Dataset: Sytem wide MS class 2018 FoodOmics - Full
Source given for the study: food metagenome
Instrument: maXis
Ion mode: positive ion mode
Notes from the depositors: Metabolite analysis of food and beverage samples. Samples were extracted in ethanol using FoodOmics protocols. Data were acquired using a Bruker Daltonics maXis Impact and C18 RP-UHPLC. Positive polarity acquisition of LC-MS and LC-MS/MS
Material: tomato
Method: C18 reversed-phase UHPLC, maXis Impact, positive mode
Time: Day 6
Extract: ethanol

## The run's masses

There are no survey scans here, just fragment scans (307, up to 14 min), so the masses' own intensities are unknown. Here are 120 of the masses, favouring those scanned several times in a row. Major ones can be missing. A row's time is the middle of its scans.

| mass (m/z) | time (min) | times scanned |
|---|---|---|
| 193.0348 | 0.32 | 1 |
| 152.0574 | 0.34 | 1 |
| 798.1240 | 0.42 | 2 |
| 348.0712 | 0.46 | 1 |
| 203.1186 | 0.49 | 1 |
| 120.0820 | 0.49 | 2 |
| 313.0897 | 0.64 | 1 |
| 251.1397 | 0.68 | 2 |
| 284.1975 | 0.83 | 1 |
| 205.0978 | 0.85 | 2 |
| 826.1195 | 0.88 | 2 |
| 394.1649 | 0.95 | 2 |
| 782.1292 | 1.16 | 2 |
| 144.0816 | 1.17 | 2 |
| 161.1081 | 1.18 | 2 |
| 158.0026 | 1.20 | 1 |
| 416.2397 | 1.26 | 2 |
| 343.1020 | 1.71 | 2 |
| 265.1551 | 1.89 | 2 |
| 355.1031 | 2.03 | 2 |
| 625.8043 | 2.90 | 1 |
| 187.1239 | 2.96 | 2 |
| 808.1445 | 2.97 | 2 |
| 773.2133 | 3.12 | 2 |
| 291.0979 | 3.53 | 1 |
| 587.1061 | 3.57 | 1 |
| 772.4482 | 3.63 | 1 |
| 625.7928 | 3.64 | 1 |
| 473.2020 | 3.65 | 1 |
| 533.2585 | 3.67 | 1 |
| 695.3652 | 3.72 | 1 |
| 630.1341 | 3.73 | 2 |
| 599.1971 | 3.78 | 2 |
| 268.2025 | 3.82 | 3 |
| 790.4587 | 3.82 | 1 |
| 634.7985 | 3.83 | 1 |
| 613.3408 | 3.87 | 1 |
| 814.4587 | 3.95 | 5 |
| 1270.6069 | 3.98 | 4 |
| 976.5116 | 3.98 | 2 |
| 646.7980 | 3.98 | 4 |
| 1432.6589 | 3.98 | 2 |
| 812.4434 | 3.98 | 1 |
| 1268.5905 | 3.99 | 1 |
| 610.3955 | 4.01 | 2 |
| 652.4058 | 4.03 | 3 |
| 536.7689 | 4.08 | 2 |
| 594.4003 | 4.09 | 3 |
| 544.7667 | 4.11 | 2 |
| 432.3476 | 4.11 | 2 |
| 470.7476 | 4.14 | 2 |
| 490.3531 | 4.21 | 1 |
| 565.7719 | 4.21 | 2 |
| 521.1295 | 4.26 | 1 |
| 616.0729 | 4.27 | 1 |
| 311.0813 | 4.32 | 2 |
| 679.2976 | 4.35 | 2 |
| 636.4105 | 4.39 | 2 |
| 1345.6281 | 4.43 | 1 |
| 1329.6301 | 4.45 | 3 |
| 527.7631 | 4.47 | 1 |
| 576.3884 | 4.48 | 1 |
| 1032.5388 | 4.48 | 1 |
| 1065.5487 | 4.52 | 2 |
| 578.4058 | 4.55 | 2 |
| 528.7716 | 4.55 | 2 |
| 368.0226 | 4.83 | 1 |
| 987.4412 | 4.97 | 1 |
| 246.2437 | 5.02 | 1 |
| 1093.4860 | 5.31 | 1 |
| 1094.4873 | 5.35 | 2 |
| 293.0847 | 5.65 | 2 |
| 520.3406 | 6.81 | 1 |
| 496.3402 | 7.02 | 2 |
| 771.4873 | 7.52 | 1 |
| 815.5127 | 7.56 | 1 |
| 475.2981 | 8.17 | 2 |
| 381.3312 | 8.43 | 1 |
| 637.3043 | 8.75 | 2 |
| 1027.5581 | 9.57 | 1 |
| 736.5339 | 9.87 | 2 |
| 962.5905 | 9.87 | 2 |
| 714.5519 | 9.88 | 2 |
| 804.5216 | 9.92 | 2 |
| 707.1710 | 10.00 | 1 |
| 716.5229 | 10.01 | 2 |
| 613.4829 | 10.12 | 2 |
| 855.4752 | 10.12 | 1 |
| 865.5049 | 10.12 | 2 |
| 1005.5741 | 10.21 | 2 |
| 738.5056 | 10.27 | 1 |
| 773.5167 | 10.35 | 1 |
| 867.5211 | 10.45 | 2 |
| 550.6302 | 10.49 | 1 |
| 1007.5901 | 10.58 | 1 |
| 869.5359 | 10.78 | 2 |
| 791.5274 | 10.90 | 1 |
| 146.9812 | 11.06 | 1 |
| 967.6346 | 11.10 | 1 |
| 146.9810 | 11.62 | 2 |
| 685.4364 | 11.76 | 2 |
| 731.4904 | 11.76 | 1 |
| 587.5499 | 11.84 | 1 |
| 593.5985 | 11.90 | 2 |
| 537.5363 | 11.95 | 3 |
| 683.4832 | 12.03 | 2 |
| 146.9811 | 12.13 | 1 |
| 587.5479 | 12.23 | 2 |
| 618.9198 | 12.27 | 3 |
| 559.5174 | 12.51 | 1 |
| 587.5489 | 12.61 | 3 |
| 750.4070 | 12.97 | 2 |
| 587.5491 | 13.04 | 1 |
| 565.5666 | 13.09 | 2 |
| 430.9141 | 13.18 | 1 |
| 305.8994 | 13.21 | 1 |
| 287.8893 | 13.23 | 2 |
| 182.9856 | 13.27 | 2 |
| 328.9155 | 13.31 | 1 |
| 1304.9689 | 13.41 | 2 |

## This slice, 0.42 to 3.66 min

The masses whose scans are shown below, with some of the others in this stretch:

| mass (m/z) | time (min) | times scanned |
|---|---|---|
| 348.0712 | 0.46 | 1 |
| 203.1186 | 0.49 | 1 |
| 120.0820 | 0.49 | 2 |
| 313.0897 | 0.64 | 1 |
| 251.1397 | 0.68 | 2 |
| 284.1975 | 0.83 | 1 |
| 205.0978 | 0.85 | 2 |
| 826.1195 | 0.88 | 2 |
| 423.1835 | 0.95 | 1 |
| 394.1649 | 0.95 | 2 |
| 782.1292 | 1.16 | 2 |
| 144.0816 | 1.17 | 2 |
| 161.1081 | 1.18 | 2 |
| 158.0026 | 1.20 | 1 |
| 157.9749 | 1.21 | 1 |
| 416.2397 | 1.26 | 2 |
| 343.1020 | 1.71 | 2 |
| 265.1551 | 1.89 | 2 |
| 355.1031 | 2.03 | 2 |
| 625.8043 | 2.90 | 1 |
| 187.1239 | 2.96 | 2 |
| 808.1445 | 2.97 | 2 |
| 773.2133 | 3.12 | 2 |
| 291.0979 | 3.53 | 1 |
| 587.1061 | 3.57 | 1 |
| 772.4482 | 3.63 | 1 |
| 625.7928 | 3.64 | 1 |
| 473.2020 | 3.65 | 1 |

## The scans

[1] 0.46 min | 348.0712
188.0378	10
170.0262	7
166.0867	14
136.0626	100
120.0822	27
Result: C10H15N5O7P+; most likely C10H14N5O7P as [M+H]+. No structure assigned.
Fragment ions:
- 136.0626 C5H6N5+
- 120.0822 C8H10N+
Ranked candidates for C10H14N5O7P [M+H]+:
- N=C1N=CN=C2C1N=CN2C1OC(CO)C(O)C1OP(=O)(O)O (0.19)
- 3'-AMP, Nc1ncnc2c1ncn2C1OC(CO)C(OP(=O)(O)O)C1O (0.16)
- Nc1ncnc2c1ncn2C1OC(CO)C2OP(O)(O)(O)OC21 (0.03)
- not listed (0.62)

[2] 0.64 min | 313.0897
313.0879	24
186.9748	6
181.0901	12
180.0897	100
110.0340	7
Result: Composition C12H18NaO8+; not identified further. This ion alone may not settle the call. Some main peaks are unassigned, so the spectrum may be mixed.

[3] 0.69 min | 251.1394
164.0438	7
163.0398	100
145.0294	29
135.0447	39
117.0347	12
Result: Likely Caffeoyl putrescin, NCCCCNC(=O)C=Cc1ccc(O)c(O)c1 (C13H18N2O3, [M+H]+). Class: Cinnamic acids and derivatives.
Fragment ions:
- 163.0398 C9H7O3+ caffeoyl acylium
- 135.0447 C8H7O2+
- 117.0347 C8H5O+
Ranked candidates for C13H18N2O3 [M+H]+:
- Caffeoyl putrescin, NCCCCNC(=O)C=Cc1ccc(O)c(O)c1 (0.88)
- not listed (0.12)

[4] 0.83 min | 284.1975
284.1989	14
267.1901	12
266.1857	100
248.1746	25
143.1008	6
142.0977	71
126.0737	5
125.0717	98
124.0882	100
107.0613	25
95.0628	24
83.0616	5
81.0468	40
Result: C14H26N3O3+; most likely C14H25N3O3 as [M+H]+. No structure assigned.
Fragment ions:
- 284.1989 precursor
- 142.0977 C6H12N3O+
- 125.0717 C6H9N2O+
- 124.0882 C6H10N3+
- 107.0613 C6H7N2+
- 83.0616 C4H7N2+
Ranked candidates for C14H25N3O3 [M+H]+:
- CCCCCC(O)CC(=O)NC(CO)Cc1cnc[nH]1 (in silico) (0.07)
- CCC(O)CCCCC(=O)NC(CO)Cc1cnc[nH]1 (in silico) (0.03)
- O=C(CCCCCCCO)NC(CO)Cc1cnc[nH]1 (in silico) (0.03)
- not listed (0.87)

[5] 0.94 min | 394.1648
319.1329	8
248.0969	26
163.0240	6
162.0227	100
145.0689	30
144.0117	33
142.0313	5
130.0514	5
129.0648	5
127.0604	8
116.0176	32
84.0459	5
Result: C15H28N3O7S+; most likely C15H27N3O7S as [M+H]+. No structure assigned. Class: Carboxylic acids and derivatives.
Fragment ions:
- 319.1329 C13H23N2O5S+
- 248.0969 C10H18NO4S+
- 162.0227 C5H8NO3S+
- 145.0689 C7H13OS+
- 144.0117 C5H6NO2S+
- 130.0514 C5H8NO3+
- 116.0176 C4H6NOS+
- 84.0459 C4H6NO+
Ranked candidates for C15H27N3O7S [M+H]+:
- NC(CCC(=O)NC(CSCCCCCO)C(=O)NCC(=O)O)C(=O)O (0.09)
- CC(C)(CCO)SCC(NC(=O)CCC(N)C(=O)O)C(=O)NCC(=O)O (0.09)
- CCCC(O)CSCC(NC(=O)CCC(N)C(=O)O)C(=O)NCC(=O)O (0.05)
- not listed (0.77)

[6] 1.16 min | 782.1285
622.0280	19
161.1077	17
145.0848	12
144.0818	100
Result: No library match. Formula: undetermined. Small ions: 161.1077 C10H13N2+, 144.0818 C10H10N+.

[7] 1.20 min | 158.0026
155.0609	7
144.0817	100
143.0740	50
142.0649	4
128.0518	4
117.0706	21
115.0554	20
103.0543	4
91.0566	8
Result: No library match. Formula: undetermined.

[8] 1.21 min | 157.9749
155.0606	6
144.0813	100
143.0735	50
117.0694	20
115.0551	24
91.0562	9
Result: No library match. Formula: undetermined.

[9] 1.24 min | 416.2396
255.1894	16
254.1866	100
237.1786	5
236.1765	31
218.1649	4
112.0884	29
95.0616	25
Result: C19H34N3O7+; most likely C19H33N3O7 as [M+H]+. No structure assigned.
Fragment ions:
- 254.1866 C13H24N3O2+
- 236.1765 C13H22N3O+
- 112.0884 C5H10N3+
- 95.0616 C5H7N2+

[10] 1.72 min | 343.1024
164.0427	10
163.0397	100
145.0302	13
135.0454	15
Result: Tentatively Caffeic acid hexoside, O=C(C=Cc1ccc(O)c(O)c1)OC1OC(CO)C(O)C(O)C1O or a related isomer (C15H18O9, [M+H]+). Class: Cinnamic acids and derivatives.
Fragment ions:
- 163.0397 C9H7O3+
- 145.0302 C9H5O2+
- 135.0454 C8H7O2+

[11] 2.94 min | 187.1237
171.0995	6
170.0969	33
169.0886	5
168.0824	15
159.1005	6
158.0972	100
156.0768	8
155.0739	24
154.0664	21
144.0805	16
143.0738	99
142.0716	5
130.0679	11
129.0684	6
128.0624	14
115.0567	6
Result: Tentatively Tetrahydroharman, CC1NCCc2c1[nH]c1ccccc21 (C12H14N2, [M+H]+).
Fragment ions:
- 170.0969 C12H12N+
- 158.0972 C11H12N+
- 155.0739 C11H9N+•
- 143.0738 C10H9N+•
- 128.0624 C10H8+•
Ranked candidates for C12H14N2 [M+H]+:
- Tetrahydroharman, CC1NCCc2c1[nH]c1ccccc21 (0.63)
- 1-methyl-2,3,4,5-tetrahydro-1H-pyrido[4,3-b]indole, CC1NCCc2[nH]c3ccccc3c21 (0.06)
- not listed (0.31)

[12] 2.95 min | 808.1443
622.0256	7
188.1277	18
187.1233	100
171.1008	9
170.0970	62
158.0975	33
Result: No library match. Formula: undetermined. Small ions: 170.0970 C12H12N+, 158.0975 C11H12N+.

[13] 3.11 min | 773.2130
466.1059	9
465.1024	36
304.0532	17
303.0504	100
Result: Tentatively CC1OC(OCC2OC(Oc3cc(O)c4c(=O)c(OC5OC(CO)C(O)C(O)C5O)c(-c5ccc(O)c(O)c5)oc4c3)C(O)C(O)C2O)C(O)C(O)C1O or a related isomer (C33H40O21, [M+H]+). Class: Flavonoids.
Fragment ions:
- 303.0504 C15H11O7+

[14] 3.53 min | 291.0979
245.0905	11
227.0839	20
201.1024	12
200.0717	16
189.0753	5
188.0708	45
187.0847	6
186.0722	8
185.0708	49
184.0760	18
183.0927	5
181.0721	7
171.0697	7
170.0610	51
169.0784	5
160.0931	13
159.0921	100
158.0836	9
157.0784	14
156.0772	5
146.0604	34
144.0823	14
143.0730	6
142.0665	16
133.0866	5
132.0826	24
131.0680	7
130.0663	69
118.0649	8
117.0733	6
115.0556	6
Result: Tentatively Malonyltryptophan, O=C(O)CC(=O)NC(Cc1c[nH]c2ccccc12)C(=O)O (C14H14N2O5, [M+H]+). Class: Carboxylic acids and derivatives.
Fragment ions:
- 227.0839 C13H11N2O2+
- 201.1024 C12H13N2O+
- 200.0717 C12H10NO2+
- 188.0708 C11H10NO2+
- 184.0760 C12H10NO+
- 183.0927 C12H11N2+
- 170.0610 C11H8NO+
- 159.0921 C10H11N2+
- 146.0604 C9H8NO+
- 144.0823 C10H10N+
- 142.0665 C10H8N+
- 132.0826 C9H10N+
- 130.0663 C9H8N+
- 115.0556 C9H7+
Ranked candidates for C14H14N2O5 [M+H]+:
- Malonyltryptophan, O=C(O)CC(=O)NC(Cc1c[nH]c2ccccc12)C(=O)O (0.66)
- not listed (0.34)

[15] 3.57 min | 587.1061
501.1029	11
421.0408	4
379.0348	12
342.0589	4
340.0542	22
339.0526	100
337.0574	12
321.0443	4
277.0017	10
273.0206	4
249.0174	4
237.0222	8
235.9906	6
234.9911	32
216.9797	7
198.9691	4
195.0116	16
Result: Tentative composition C22H28NaO15S+.
Fragment ions:
- 421.0408 C16H14NaO12+
- 339.0526 C13H16NaO7S+
- 216.9797 C5H6NaO6S+
- 198.9691 C5H4NaO5S+

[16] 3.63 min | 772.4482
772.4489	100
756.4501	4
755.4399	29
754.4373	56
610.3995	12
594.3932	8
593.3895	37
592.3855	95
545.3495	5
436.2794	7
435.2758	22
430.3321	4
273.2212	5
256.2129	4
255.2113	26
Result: C39H66NO14+; most likely C39H65NO14 as [M+H]+. No structure assigned. Class: Steroids and steroid derivatives.
Fragment ions:
- 772.4489 precursor
- 610.3995 C33H56NO9+
- 545.3495 C32H49O7+
- 435.2758 C25H39O6+
- 255.2113 C19H27+

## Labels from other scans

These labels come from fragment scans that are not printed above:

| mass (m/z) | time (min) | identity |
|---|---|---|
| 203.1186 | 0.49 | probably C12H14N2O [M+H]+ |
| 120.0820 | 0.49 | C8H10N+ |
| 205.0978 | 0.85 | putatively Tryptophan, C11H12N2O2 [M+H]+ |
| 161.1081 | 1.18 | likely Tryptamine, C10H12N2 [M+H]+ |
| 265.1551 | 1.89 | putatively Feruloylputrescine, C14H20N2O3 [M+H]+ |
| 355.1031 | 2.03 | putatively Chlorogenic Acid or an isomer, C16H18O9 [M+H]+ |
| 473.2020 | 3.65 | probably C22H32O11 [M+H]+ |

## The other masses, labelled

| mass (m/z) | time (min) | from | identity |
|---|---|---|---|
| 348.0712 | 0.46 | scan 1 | probably C10H14N5O7P [M+H]+ |
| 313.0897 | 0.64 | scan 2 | probably C12H18NaO8+ (the spectrum may be mixed) |
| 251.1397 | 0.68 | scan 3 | likely Caffeoyl putrescin, C13H18N2O3 [M+H]+ |
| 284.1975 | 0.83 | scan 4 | probably C14H25N3O3 [M+H]+ |
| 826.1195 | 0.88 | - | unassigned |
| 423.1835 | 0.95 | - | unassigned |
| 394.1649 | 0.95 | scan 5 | probably C15H27N3O7S [M+H]+ |
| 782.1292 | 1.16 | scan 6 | unassigned |
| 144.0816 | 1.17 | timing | probably [M+H-NH3]+ of the molecule that gives 161.1081 (likely Tryptamine) |
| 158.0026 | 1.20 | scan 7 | unassigned |
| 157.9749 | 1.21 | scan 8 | unassigned |
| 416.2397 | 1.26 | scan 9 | probably C19H33N3O7 [M+H]+ |
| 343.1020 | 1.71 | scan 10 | tentatively Caffeic acid hexoside or an isomer, C15H18O9 [M+H]+ |
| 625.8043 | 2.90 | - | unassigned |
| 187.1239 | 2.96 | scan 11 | tentatively Tetrahydroharman, C12H14N2 [M+H]+ |
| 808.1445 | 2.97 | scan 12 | unassigned |
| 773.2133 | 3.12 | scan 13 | tentatively CC1OC(OCC2OC(Oc3cc(O)c4c(=O)c(OC5OC(CO)C(O)C(O)C5O)c(-c5ccc(O)c(O)c5)oc4c3)C(O)C(O)C2O)C(O)C(O)C1O or an isomer, C33H40O21 [M+H]+ |
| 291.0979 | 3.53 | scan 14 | tentatively Malonyltryptophan, C14H14N2O5 [M+H]+ |
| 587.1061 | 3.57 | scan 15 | tentatively C22H28NaO15S+ |
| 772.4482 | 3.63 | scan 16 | probably C39H65NO14 [M+H]+ |
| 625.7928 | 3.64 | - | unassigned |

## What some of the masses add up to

- At 1.18 min, 2 masses probably come from one molecule, likely Tryptamine (C10H12N2): 161.1081 [M+H]+ and 144.0816 [M+H-NH3]+.